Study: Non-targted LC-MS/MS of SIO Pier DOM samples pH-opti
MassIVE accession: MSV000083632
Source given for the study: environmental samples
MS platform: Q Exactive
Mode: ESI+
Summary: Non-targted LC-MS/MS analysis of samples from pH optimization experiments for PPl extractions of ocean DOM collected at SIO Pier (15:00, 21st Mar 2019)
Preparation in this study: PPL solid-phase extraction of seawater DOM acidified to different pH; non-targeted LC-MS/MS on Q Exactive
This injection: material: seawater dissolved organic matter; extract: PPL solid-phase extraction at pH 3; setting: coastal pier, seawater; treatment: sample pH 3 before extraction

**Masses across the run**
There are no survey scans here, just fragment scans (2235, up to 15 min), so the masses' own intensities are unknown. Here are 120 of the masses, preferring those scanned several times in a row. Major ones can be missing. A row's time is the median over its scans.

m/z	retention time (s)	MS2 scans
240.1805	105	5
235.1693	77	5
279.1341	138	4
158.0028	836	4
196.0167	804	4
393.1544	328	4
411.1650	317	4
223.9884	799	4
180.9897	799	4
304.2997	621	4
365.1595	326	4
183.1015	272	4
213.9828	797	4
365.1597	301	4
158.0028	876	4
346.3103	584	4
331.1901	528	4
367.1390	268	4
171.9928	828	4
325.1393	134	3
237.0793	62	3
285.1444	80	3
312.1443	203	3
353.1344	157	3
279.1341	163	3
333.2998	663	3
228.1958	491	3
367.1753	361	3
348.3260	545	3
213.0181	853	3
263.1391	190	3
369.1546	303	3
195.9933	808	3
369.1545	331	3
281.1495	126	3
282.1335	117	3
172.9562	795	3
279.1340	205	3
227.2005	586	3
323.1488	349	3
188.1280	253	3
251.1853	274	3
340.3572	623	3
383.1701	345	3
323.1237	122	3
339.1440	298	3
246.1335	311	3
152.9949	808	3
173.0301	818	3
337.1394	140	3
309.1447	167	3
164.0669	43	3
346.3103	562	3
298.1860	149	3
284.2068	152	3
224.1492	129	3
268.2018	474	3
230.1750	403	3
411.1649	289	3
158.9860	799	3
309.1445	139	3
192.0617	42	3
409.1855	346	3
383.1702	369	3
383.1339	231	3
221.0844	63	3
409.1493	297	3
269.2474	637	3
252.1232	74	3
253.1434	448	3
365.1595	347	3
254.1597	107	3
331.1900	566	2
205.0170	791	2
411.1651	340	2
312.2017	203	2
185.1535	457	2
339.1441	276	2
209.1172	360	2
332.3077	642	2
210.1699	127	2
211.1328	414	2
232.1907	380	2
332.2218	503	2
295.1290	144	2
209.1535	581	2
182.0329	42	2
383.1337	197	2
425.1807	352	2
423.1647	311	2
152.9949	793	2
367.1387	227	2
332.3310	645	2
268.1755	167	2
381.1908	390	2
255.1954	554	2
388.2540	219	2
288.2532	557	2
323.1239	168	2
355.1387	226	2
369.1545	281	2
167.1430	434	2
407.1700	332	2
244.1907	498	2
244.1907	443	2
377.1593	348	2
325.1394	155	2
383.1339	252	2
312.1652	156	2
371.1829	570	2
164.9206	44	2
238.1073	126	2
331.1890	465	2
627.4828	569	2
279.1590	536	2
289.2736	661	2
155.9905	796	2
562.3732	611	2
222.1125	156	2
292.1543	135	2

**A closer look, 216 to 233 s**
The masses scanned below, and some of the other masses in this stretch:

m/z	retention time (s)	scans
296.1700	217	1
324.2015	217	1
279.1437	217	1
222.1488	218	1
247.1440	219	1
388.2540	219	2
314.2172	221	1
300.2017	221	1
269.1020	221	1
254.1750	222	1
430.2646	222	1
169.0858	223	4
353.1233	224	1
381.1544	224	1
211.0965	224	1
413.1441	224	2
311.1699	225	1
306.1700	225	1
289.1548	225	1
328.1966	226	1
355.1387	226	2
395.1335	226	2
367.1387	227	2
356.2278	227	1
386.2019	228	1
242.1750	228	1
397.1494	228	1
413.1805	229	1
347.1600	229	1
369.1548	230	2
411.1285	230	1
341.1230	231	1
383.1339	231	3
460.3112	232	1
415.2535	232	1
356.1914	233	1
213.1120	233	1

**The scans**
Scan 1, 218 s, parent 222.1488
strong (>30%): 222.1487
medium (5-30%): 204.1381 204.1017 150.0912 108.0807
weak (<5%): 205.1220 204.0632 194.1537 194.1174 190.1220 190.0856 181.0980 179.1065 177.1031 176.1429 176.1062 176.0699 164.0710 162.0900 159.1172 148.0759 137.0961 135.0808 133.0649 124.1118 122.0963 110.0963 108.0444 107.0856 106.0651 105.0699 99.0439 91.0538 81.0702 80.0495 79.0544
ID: Ion formula C13H20NO2+; adduct and structure open.
Peaks:
- 79.0544 C6H7+ (loss of C7H13NO2)
- 80.0495 C5H6N+ (loss of C8H14O2)
- 81.0702 C6H9+ (loss of C7H11NO2)
- 91.0538 C7H7+ (loss of C6H13NO2)
- 99.0439 C5H7O2+ (loss of C8H13N)
- 105.0699 C8H9+ (loss of C5H11NO2)
- 106.0651 C7H8N+ (loss of C6H12O2)
- 107.0856 C8H11+ (loss of C5H9NO2)
- 108.0444 C6H6NO+ (loss of C7H14O)
- 108.0807 C7H10N+ (loss of C6H10O2)
- 110.0963 C7H12N+ (loss of C6H8O2)
- 122.0963 C8H12N+ (loss of C5H8O2)
- 124.1118 C8H14N+ (loss of C5H6O2)
- 133.0649 C9H9O+ (loss of C4H11NO)
- 135.0808 C9H11O+ (loss of C4H9NO)
- 137.0961 C9H13O+ (loss of C4H7NO)
- 148.0759 C9H10NO+ (loss of C4H10O)
- 150.0912 C9H12NO+ (loss of C4H8O)
- 159.1172 C12H15+ (loss of CH5NO2)
- 164.0710 C9H10NO2+ (loss of C4H10)
- 176.1062 C11H14NO+ (loss of C2H6O)
- 176.1429 C12H18N+ (loss of CH2O2)
- 179.1065 C11H15O2+ (loss of C2H5N)
- 190.1220 C12H16NO+ (loss of CH4O)
- 194.1174 C11H16NO2+ (loss of C2H4)
- 194.1537 C12H20NO+ (loss of CO)
- 204.1381 C13H18NO+ (loss of H2O)
- 205.1220 C13H17O2+ (loss of NH3)
- 222.1487 precursor

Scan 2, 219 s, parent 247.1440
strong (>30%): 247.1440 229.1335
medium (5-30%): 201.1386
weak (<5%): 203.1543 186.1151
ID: Ion formula C14H19N2O2+; adduct and structure open.
Peaks:
- 201.1386 C13H17N2+ (loss of CH2O2)
- 203.1543 C13H19N2+ (loss of CO2)
- 229.1335 C14H17N2O+ (loss of H2O)
- 247.1440 precursor

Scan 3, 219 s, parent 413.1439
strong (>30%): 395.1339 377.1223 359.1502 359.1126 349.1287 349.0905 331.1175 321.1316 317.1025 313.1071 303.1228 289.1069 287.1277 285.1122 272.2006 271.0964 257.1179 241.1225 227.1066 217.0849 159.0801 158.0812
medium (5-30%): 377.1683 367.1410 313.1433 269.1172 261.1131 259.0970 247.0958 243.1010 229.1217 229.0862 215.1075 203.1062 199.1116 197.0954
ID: Ion C19H25O10+, likely [M+H]+ of C19H24O10; structure open.
Peaks:
- 159.0801 C11H11O+
- 197.0954 C14H13O+
- 199.1116 C14H15O+
- 203.1062 C13H15O2+
- 215.1075 C14H15O2+ (loss of C5H10O8)
- 217.0849 C13H13O3+ (loss of C6H12O7)
- 227.1066 C15H15O2+ (loss of C4H10O8)
- 229.0862 C14H13O3+ (loss of C5H12O7)
- 229.1217 C15H17O2+ (loss of C4H8O8)
- 241.1225 C16H17O2+ (loss of C3H8O8)
- 243.1010 C15H15O3+ (loss of C4H10O7)
- 247.0958 C14H15O4+ (loss of C5H10O6)
- 257.1179 C16H17O3+ (loss of C3H8O7)
- 259.0970 C15H15O4+ (loss of C4H10O6)
- 269.1172 C17H17O3+
- 271.0964 C16H15O4+
- 285.1122 C17H17O4+
- 287.1277 C17H19O4+ (loss of C2H6O6)
- 289.1069 C16H17O5+ (loss of C3H8O5)
- 303.1228 C17H19O5+ (loss of C2H6O5)
- 313.1071 C18H17O5+
- 317.1025 C17H17O6+
- 331.1175 C18H19O6+
- 349.0905 C17H17O8+
- 349.1287 C18H21O7+ (loss of CH2O2 + H2O)
- 359.1126 C19H19O7+ (loss of 3 H2O)
- 377.1223 C19H21O8+ (loss of 2 H2O)
- 395.1339 C19H23O9+ (loss of H2O)

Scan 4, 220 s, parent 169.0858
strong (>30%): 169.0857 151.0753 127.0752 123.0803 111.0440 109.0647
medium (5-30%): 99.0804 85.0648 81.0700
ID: Ion formula C9H13O3+; adduct and structure open.
Possible structures for C9H12O3 [M+H]+ (probability):
- 3-methyl-2-(3-oxobutyl)-2H-furan-5-one, CC(=O)CCC1OC(=O)C=C1C (0.12)
- Epoxyoxophorone, CC1(C)CC(=O)C2OC2(C)C1=O (0.04)
- 2-(3-oxobutyl)cyclopentane-1,3-dione, CC(=O)CCC1C(=O)CCC1=O (0.03)
- CC(=O)CCC1=C(C)COC1=O (in silico) (0.03)
- other (0.78)
Peaks:
- 81.0700 C6H9+ (loss of C3H4O3)
- 85.0648 C5H9O+ (loss of C4H4O2)
- 99.0804 C6H11O+ (loss of C3H2O2)
- 109.0647 C7H9O+ (loss of C2H4O2)
- 111.0440 C6H7O2+ (loss of C3H6O)
- 123.0803 C8H11O+ (loss of CH2O2)
- 127.0752 C7H11O2+ (loss of C2H2O)
- 151.0753 C9H11O2+ (loss of H2O)
- 169.0857 precursor

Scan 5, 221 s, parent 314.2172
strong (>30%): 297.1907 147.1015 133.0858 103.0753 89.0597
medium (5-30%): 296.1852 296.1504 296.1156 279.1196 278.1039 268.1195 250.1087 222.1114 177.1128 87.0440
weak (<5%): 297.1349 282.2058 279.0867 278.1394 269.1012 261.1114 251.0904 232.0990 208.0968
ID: Ion C13H32NO7+, likely [M+NH4]+ of C13H28O7; structure open.
Possible structures for C13H28O7 [M+NH4]+ (probability):
- hexaethylene glycol monomethyl ether, COCCOCCOCCOCCOCCOCCO (0.46)
- other (0.54)
Peaks:
- 87.0440 C4H7O2+
- 89.0597 C4H9O2+
- 103.0753 C5H11O2+
- 133.0858 C6H13O3+
- 147.1015 C7H15O3+
- 297.1907 C13H29O7+ (loss of NH3)

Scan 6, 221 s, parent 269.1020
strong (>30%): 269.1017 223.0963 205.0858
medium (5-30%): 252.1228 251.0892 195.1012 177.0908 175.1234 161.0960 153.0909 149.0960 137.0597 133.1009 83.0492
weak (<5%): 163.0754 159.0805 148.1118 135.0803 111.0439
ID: Ion C13H17O6+, likely [M+H]+ of C13H16O6; structure open.
Peaks:
- 83.0492 C5H7O+ (loss of C8H10O5)
- 111.0439 C6H7O2+ (loss of C7H10O4)
- 133.1009 C10H13+ (loss of C3H4O6)
- 135.0803 C9H11O+ (loss of C4H6O5)
- 137.0597 C8H9O2+ (loss of C5H8O4)
- 149.0960 C10H13O+ (loss of C3H4O5)
- 153.0909 C9H13O2+ (loss of C4H4O4)
- 159.0805 C11H11O+ (loss of C2H6O5)
- 161.0960 C11H13O+ (loss of C2H4O5)
- 163.0754 C10H11O2+ (loss of C3H6O4)
- 177.0908 C11H13O2+ (loss of C2H4O4)
- 195.1012 C11H15O3+ (loss of C2H2O3)
- 205.0858 C12H13O3+ (loss of CH2O2 + H2O)
- 223.0963 C12H15O4+ (loss of CH2O2)
- 269.1017 precursor

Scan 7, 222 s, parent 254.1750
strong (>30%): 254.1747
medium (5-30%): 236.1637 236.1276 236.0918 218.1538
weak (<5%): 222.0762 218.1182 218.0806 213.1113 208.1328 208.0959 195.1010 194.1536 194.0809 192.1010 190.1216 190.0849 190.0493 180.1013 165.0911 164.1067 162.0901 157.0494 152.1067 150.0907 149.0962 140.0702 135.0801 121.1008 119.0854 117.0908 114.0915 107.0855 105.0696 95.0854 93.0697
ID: Ion formula C14H24NO3+; adduct and structure open.
Peaks:
- 93.0697 C7H9+ (loss of C7H15NO3)
- 95.0854 C7H11+ (loss of C7H13NO3)
- 105.0696 C8H9+ (loss of C6H15NO3)
- 107.0855 C8H11+ (loss of C6H13NO3)
- 114.0915 C6H12NO+ (loss of C8H12O2)
- 117.0908 C6H13O2+ (loss of C8H11NO)
- 119.0854 C9H11+ (loss of C5H13NO3)
- 121.1008 C9H13+ (loss of C5H11NO3)
- 135.0801 C9H11O+ (loss of C5H13NO2)
- 140.0702 C7H10NO2+ (loss of C7H14O)
- 149.0962 C10H13O+ (loss of C4H11NO2)
- 150.0907 C9H12NO+ (loss of C5H12O2)
- 152.1067 C9H14NO+ (loss of C5H10O2)
- 164.1067 C10H14NO+ (loss of C4H10O2)
- 165.0911 C10H13O2+ (loss of C4H11NO)
- 180.1013 C10H14NO2+ (loss of C4H10O)
- 190.1216 C12H16NO+
- 192.1010 C11H14NO2+
- 194.1536 C12H20NO+ (loss of C2H4O2)
- 195.1010 C11H15O3+ (loss of C3H9N)
- 208.1328 C12H18NO2+ (loss of C2H6O)
- 218.1538 C14H20NO+ (loss of 2 H2O)
- 236.1637 C14H22NO2+ (loss of H2O)
- 254.1747 precursor

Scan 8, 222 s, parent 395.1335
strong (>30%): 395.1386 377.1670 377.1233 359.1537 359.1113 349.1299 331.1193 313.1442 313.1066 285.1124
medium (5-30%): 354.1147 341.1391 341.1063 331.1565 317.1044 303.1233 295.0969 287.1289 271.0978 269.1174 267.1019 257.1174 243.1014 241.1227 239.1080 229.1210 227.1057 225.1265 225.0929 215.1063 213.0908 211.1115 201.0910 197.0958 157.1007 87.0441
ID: Appears at about the same time as scan 3, and together they fit one molecule, C19H24O10, as [M+H]+ there and [M+H-H2O]+ here. Without that clue: Mass differences fit H2O to 377.1233, 2 H2O to 359.1113. Small ions: 157.1007 C12H13+, 87.0441 C4H7O2+.

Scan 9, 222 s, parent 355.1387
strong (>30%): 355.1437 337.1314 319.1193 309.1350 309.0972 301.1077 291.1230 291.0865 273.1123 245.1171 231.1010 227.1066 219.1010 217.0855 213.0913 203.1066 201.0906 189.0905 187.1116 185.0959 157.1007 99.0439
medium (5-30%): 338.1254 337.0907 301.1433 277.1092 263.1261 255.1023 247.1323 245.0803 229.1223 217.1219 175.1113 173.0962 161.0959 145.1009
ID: Ion C17H23O8+, likely [M+H]+ of C17H22O8; structure open.
Peaks:
- 99.0439 C5H7O2+
- 145.1009 C11H13+
- 157.1007 C12H13+ (loss of C5H10O8)
- 161.0959 C11H13O+ (loss of C6H10O7)
- 173.0962 C12H13O+ (loss of C5H10O7)
- 175.1113 C12H15O+ (loss of C5H8O7)
- 185.0959 C13H13O+ (loss of C4H10O7)
- 187.1116 C13H15O+ (loss of C4H8O7)
- 189.0905 C12H13O2+ (loss of C5H10O6)
- 201.0906 C13H13O2+ (loss of C4H10O6)
- 203.1066 C13H15O2+ (loss of C4H8O6)
- 213.0913 C14H13O2+
- 217.0855 C13H13O3+ (loss of C4H10O5)
- 217.1219 C14H17O2+ (loss of C3H6O6)
- 219.1010 C13H15O3+ (loss of C4H8O5)
- 227.1066 C15H15O2+
- 229.1223 C15H17O2+ (loss of C2H6O6)
- 231.1010 C14H15O3+ (loss of C3H8O5)
- 245.0803 C14H13O4+
- 245.1171 C15H17O3+ (loss of C2H6O5)
- 247.1323 C15H19O3+ (loss of C2H4O5)
- 255.1023 C16H15O3+
- 273.1123 C16H17O4+
- 291.0865 C15H15O6+
- 291.1230 C16H19O5+ (loss of CH2O2 + H2O)
- 301.1077 C17H17O5+ (loss of 3 H2O)
- 309.0972 C15H17O7+ (loss of C2H6O)

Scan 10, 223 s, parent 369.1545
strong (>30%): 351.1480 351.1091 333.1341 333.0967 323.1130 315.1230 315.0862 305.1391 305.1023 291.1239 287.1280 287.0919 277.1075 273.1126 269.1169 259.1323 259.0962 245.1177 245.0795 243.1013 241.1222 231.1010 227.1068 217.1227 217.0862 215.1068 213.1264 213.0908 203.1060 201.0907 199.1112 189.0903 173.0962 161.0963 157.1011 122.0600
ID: Ion C18H25O8+, likely [M+H]+ of C18H24O8; structure open.
Peaks:
- 157.1011 C12H13+
- 161.0963 C11H13O+
- 173.0962 C12H13O+ (loss of C6H12O7)
- 189.0903 C12H13O2+ (loss of C6H12O6)
- 199.1112 C14H15O+ (loss of C4H10O7)
- 201.0907 C13H13O2+ (loss of C5H12O6)
- 203.1060 C13H15O2+ (loss of C5H10O6)
- 213.1264 C15H17O+ (loss of C3H8O7)
- 215.1068 C14H15O2+ (loss of C4H10O6)
- 217.0862 C13H13O3+ (loss of C5H12O5)
- 217.1227 C14H17O2+ (loss of C4H8O6)
- 227.1068 C15H15O2+
- 231.1010 C14H15O3+ (loss of C4H10O5)
- 241.1222 C16H17O2+
- 243.1013 C15H15O3+
- 245.1177 C15H17O3+ (loss of C3H8O5)
- 259.0962 C15H15O4+
- 259.1323 C16H19O3+ (loss of C2H6O5)
- 269.1169 C17H17O3+
- 273.1126 C16H17O4+
- 277.1075 C15H17O5+ (loss of C3H8O3)
- 287.0919 C16H15O5+
- 287.1280 C17H19O4+
- 305.1023 C16H17O6+
- 305.1391 C17H21O5+ (loss of CH2O2 + H2O)
- 315.1230 C18H19O5+ (loss of 3 H2O)
- 323.1130 C16H19O7+ (loss of C2H6O)

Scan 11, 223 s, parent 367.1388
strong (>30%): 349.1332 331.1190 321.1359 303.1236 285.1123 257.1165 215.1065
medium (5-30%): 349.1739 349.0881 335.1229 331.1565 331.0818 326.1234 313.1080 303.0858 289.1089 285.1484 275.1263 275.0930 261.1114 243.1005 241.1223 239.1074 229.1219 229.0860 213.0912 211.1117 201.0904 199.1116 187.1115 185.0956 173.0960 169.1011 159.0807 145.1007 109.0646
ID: Mass differences fit 3 H2O to 313.1080, CH2O2 + H2O to 303.1236. Small ions: 169.1011 C13H13+, 145.1007 C11H13+, 109.0646 C7H9O+.

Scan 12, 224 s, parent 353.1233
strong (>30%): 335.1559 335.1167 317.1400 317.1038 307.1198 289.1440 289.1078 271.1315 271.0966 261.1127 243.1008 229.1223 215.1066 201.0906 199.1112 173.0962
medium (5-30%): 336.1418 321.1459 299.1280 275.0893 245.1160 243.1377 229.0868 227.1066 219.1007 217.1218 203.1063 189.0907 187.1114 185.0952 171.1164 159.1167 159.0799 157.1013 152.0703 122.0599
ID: Ion C17H21O8+, likely [M+H]+ of C17H20O8; structure open.
Peaks:
- 157.1013 C12H13+ (loss of C5H8O8)
- 159.0799 C11H11O+ (loss of C6H10O7)
- 159.1167 C12H15+ (loss of C5H6O8)
- 171.1164 C13H15+ (loss of C4H6O8)
- 173.0962 C12H13O+ (loss of C5H8O7)
- 185.0952 C13H13O+ (loss of C4H8O7)
- 187.1114 C13H15O+ (loss of C4H6O7)
- 189.0907 C12H13O2+ (loss of C5H8O6)
- 199.1112 C14H15O+ (loss of C3H6O7)
- 201.0906 C13H13O2+ (loss of C4H8O6)
- 203.1063 C13H15O2+ (loss of C4H6O6)
- 215.1066 C14H15O2+ (loss of C3H6O6)
- 217.1218 C14H17O2+ (loss of C3H4O6)
- 219.1007 C13H15O3+ (loss of C4H6O5)
- 227.1066 C15H15O2+ (loss of C2H6O6)
- 229.1223 C15H17O2+ (loss of C2H4O6)
- 243.1008 C15H15O3+ (loss of C2H6O5)
- 245.1160 C15H17O3+ (loss of C2H4O5)
- 261.1127 C15H17O4+ (loss of C2H4O4)
- 271.0966 C16H15O4+
- 289.1078 C16H17O5+ (loss of CH2O2 + H2O)

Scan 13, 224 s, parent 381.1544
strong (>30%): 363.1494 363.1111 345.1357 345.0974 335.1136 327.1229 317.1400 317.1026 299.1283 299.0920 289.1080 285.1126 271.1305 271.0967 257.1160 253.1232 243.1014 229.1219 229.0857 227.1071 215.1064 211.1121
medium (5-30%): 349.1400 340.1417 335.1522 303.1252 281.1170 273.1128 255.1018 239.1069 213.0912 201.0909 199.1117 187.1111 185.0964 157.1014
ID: Mass differences fit C2H6O to 335.1136, 3 H2O to 327.1229, C6H12O6 to 201.0909. Small ions: 157.1014 C12H13+.

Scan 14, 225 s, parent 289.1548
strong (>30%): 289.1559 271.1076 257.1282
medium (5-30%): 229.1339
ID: [M+H]+ of C16H20N2O3; best candidate, uncertain: COC(=O)c1ccc(C)cc1C1=NC(C)(C(C)C)C(=O)N1.
Possible structures for C16H20N2O3 [M+H]+ (probability):
- COC(=O)c1ccc(C)cc1C1=NC(C)(C(C)C)C(=O)N1 (0.60)
- Imazamethabenz methyl (meta), COC(=O)c1cc(C)ccc1C1=NC(C)(C(C)C)C(=O)N1 (0.16)
- Rollipyrrole, C=CC1=C(C)C(=O)NC1(C=C1NC(=O)C(CC)=C1C)OC (0.06)
- CCC1=C(C)C(=O)NC1=Cc1[nH]c(C)c(C(=O)OC)c1C (0.04)
- other (0.14)
Peaks:
- 229.1339 C14H17N2O+ (loss of C2H4O2)
- 257.1282 C15H17N2O2+ (loss of CH4O)
- 289.1559 precursor

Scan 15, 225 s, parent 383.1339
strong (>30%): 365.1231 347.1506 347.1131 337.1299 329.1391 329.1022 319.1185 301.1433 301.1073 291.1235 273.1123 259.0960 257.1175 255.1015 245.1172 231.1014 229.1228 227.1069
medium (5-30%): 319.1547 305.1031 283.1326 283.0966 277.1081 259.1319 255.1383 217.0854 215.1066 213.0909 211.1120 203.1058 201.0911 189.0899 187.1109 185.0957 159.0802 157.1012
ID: Ranked ion formulas (unconfirmed): C19H27O4S2+ 0.12. Mass differences fit H2O to 365.1231, 2 H2O to 347.1131, 3 H2O to 329.1022, CH2O2 + H2O to 319.1185. Small ions: 157.1012 C12H13+.

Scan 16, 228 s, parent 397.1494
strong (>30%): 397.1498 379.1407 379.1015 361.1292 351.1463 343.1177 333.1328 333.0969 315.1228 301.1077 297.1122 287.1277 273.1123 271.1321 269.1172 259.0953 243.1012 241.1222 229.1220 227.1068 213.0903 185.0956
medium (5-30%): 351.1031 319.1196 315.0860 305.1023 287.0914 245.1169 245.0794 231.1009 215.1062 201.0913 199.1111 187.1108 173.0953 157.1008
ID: Ion C19H25O9+, likely [M+H]+ of C19H24O9; structure open.
Peaks:
- 157.1008 C12H13+
- 173.0953 C12H13O+
- 185.0956 C13H13O+
- 187.1108 C13H15O+
- 199.1111 C14H15O+ (loss of C5H10O8)
- 201.0913 C13H13O2+ (loss of C6H12O7)
- 213.0903 C14H13O2+ (loss of C5H12O7)
- 215.1062 C14H15O2+ (loss of C5H10O7)
- 227.1068 C15H15O2+ (loss of C4H10O7)
- 229.1220 C15H17O2+ (loss of C4H8O7)
- 231.1009 C14H15O3+ (loss of C5H10O6)
- 241.1222 C16H17O2+ (loss of C3H8O7)
- 243.1012 C15H15O3+ (loss of C4H10O6)
- 245.1169 C15H17O3+ (loss of C4H8O6)
- 259.0953 C15H15O4+ (loss of C4H10O5)
- 269.1172 C17H17O3+
- 271.1321 C17H19O3+ (loss of C2H6O6)
- 273.1123 C16H17O4+ (loss of C3H8O5)
- 287.0914 C16H15O5+
- 287.1277 C17H19O4+ (loss of C2H6O5)
- 297.1122 C18H17O4+
- 301.1077 C17H17O5+
- 305.1023 C16H17O6+ (loss of C3H8O3)
- 315.0860 C17H15O6+
- 315.1228 C18H19O5+
- 333.0969 C17H17O7+
- 333.1328 C18H21O6+ (loss of CH2O2 + H2O)
- 343.1177 C19H19O6+ (loss of 3 H2O)
- 397.1498 precursor

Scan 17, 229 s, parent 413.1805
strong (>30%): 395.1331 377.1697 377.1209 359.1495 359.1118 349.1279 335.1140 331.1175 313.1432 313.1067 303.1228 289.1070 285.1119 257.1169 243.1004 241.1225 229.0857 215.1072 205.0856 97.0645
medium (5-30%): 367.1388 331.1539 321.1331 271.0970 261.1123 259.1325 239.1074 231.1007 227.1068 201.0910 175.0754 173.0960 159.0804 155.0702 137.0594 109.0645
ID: Ion C20H29O9+, likely [M+H]+ of C20H28O9; structure open.
Peaks:
- 97.0645 C6H9O+
- 109.0645 C7H9O+
- 137.0594 C8H9O2+
- 155.0702 C8H11O3+
- 159.0804 C11H11O+
- 173.0960 C12H13O+
- 175.0754 C11H11O2+
- 201.0910 C13H13O2+
- 205.0856 C12H13O3+
- 215.1072 C14H15O2+ (loss of C6H14O7)
- 227.1068 C15H15O2+
- 231.1007 C14H15O3+ (loss of C6H14O6)
- 259.1325 C16H19O3+ (loss of C4H10O6)
- 261.1123 C15H17O4+ (loss of C5H12O5)
- 285.1119 C17H17O4+
- 303.1228 C17H19O5+
- 313.1067 C18H17O5+
- 313.1432 C19H21O4+
- 321.1331 C17H21O6+ (loss of C3H8O3)
- 331.1175 C18H19O6+
- 331.1539 C19H23O5+
- 349.1279 C18H21O7+
- 359.1495 C20H23O6+ (loss of 3 H2O)
- 367.1388 C18H23O8+ (loss of C2H6O)

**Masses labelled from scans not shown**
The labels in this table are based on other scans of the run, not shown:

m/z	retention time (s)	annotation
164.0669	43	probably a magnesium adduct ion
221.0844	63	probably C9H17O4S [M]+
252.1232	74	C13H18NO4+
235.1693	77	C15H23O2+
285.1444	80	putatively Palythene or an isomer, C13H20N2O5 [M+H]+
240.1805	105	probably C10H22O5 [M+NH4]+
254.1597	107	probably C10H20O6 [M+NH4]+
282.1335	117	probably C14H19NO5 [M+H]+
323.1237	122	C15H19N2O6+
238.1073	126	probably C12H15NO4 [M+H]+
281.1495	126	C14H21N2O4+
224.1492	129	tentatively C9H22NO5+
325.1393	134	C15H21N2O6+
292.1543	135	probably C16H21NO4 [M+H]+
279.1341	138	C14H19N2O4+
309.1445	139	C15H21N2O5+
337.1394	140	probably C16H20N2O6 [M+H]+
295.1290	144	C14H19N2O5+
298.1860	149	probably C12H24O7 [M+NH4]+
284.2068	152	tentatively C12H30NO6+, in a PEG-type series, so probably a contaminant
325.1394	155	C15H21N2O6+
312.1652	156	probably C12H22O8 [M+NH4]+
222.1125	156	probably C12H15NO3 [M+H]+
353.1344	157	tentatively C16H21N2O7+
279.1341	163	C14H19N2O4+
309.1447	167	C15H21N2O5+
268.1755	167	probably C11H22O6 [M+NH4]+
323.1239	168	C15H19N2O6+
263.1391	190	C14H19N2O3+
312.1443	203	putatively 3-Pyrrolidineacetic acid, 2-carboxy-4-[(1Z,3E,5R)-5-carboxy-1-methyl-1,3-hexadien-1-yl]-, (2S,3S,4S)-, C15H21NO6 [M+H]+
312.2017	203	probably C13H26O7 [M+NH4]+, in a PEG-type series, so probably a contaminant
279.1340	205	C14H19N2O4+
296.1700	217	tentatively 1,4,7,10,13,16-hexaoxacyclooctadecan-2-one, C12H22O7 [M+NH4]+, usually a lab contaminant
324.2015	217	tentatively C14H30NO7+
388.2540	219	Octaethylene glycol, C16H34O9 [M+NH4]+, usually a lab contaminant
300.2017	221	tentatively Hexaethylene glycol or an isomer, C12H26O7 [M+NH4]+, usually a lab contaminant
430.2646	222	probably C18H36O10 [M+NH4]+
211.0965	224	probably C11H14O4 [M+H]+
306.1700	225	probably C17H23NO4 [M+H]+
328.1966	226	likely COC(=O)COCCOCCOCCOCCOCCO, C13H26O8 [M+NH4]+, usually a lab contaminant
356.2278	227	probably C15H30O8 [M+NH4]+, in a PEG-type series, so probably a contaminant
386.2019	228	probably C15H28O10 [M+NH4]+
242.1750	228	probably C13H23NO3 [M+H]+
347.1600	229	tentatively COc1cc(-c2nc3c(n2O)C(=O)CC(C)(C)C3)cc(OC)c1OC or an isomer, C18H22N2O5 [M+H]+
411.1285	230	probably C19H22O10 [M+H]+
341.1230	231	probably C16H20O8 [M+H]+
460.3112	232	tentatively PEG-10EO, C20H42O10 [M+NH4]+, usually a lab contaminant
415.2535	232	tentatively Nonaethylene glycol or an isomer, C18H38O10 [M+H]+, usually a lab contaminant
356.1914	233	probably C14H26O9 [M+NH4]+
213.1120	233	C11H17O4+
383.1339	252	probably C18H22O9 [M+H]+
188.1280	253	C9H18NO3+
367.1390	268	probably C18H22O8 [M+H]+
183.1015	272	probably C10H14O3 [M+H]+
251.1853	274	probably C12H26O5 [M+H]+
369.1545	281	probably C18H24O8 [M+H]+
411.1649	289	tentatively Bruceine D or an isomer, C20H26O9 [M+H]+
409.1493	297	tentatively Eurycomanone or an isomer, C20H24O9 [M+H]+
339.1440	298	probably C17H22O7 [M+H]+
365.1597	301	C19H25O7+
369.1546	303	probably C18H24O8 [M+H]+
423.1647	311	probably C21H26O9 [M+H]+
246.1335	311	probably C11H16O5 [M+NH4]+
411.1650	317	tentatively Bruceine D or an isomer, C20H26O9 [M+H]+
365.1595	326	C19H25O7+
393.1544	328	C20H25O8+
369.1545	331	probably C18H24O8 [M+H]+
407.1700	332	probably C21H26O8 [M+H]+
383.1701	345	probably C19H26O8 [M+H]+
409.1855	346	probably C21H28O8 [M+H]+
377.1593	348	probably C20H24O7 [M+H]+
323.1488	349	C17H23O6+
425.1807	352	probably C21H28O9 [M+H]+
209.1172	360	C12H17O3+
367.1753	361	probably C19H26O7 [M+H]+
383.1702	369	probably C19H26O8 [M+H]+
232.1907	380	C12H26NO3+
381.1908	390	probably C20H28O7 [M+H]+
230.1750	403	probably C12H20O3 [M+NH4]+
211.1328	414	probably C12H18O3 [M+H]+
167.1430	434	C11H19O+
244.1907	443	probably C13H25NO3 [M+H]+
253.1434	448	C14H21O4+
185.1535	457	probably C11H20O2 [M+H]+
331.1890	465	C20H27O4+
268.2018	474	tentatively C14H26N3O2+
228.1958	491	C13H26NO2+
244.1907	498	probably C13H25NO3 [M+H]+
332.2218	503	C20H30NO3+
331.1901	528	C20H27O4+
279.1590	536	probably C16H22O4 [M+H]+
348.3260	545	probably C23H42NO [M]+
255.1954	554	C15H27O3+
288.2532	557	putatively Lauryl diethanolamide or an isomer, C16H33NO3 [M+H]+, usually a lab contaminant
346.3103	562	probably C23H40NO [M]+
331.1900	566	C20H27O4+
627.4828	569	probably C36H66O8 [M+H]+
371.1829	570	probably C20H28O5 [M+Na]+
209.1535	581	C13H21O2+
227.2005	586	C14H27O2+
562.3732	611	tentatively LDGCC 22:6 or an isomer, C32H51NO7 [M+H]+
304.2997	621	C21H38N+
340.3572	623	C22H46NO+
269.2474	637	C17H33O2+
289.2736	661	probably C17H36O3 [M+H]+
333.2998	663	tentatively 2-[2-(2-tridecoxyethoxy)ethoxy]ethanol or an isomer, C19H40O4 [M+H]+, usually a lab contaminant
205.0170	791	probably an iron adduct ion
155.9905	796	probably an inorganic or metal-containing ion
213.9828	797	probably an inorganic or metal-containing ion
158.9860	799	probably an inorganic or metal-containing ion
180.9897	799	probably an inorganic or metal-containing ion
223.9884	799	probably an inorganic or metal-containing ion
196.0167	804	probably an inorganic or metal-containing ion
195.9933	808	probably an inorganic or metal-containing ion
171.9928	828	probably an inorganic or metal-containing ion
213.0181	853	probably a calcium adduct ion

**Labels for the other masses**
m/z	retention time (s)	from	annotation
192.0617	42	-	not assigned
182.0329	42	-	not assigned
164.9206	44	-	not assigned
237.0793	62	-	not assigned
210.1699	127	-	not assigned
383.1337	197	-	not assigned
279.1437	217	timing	probably [M+H]+ of the molecule that gives 296.1700 (tentatively 1,4,7,10,13,16-hexaoxacyclooctadecan-2-one), usually a lab contaminant
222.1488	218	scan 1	C13H20NO2+
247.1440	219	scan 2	C14H19N2O2+
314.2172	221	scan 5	probably C13H28O7 [M+NH4]+
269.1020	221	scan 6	probably C13H16O6 [M+H]+
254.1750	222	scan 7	C14H24NO3+
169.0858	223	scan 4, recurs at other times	C9H13O3+ (perhaps background, or a peak's tail)
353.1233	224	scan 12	probably C17H20O8 [M+H]+
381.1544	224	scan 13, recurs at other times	not assigned (perhaps background, or a peak's tail)
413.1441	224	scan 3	probably C19H24O10 [M+H]+
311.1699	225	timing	probably [M+H]+ of the molecule that gives 328.1966 (likely COC(=O)COCCOCCOCCOCCOCCO), usually a lab contaminant
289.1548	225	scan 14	tentatively COC(=O)c1ccc(C)cc1C1=NC(C)(C(C)C)C(=O)N1, C16H20N2O3 [M+H]+
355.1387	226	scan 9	probably C17H22O8 [M+H]+
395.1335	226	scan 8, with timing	probably [M+H-H2O]+ of the molecule that gives 413.1441 (C19H24O10)
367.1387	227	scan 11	not assigned
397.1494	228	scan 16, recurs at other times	probably C19H24O9 [M+H]+ (perhaps background, or a peak's tail)
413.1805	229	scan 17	probably C20H28O9 [M+H]+
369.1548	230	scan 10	probably C18H24O8 [M+H]+
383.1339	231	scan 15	not assigned
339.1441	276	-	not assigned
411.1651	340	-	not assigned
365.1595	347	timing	probably [M+H-H2O]+ of the molecule that gives 383.1701 (C19H26O8)
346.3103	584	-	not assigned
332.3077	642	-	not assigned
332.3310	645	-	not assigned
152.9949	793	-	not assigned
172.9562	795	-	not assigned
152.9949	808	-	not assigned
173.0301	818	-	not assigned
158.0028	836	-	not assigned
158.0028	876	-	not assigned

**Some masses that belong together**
- At 217 s, 2 masses probably come from one molecule, tentatively 1,4,7,10,13,16-hexaoxacyclooctadecan-2-one (C12H22O7), usually a lab contaminant: 296.1700 [M+NH4]+ and 279.1437 [M+H]+.
- At 224 s, 2 masses probably come from one molecule, C19H24O10: 413.1441 [M+H]+ and 395.1335 [M+H-H2O]+.
- At 226 s, 2 masses probably come from one molecule, likely COC(=O)COCCOCCOCCOCCOCCO (C13H26O8), usually a lab contaminant: 328.1966 [M+NH4]+ and 311.1699 [M+H]+.
- At 345 s, 2 masses probably come from one molecule, C19H26O8: 383.1701 [M+H]+ and 365.1595 [M+H-H2O]+.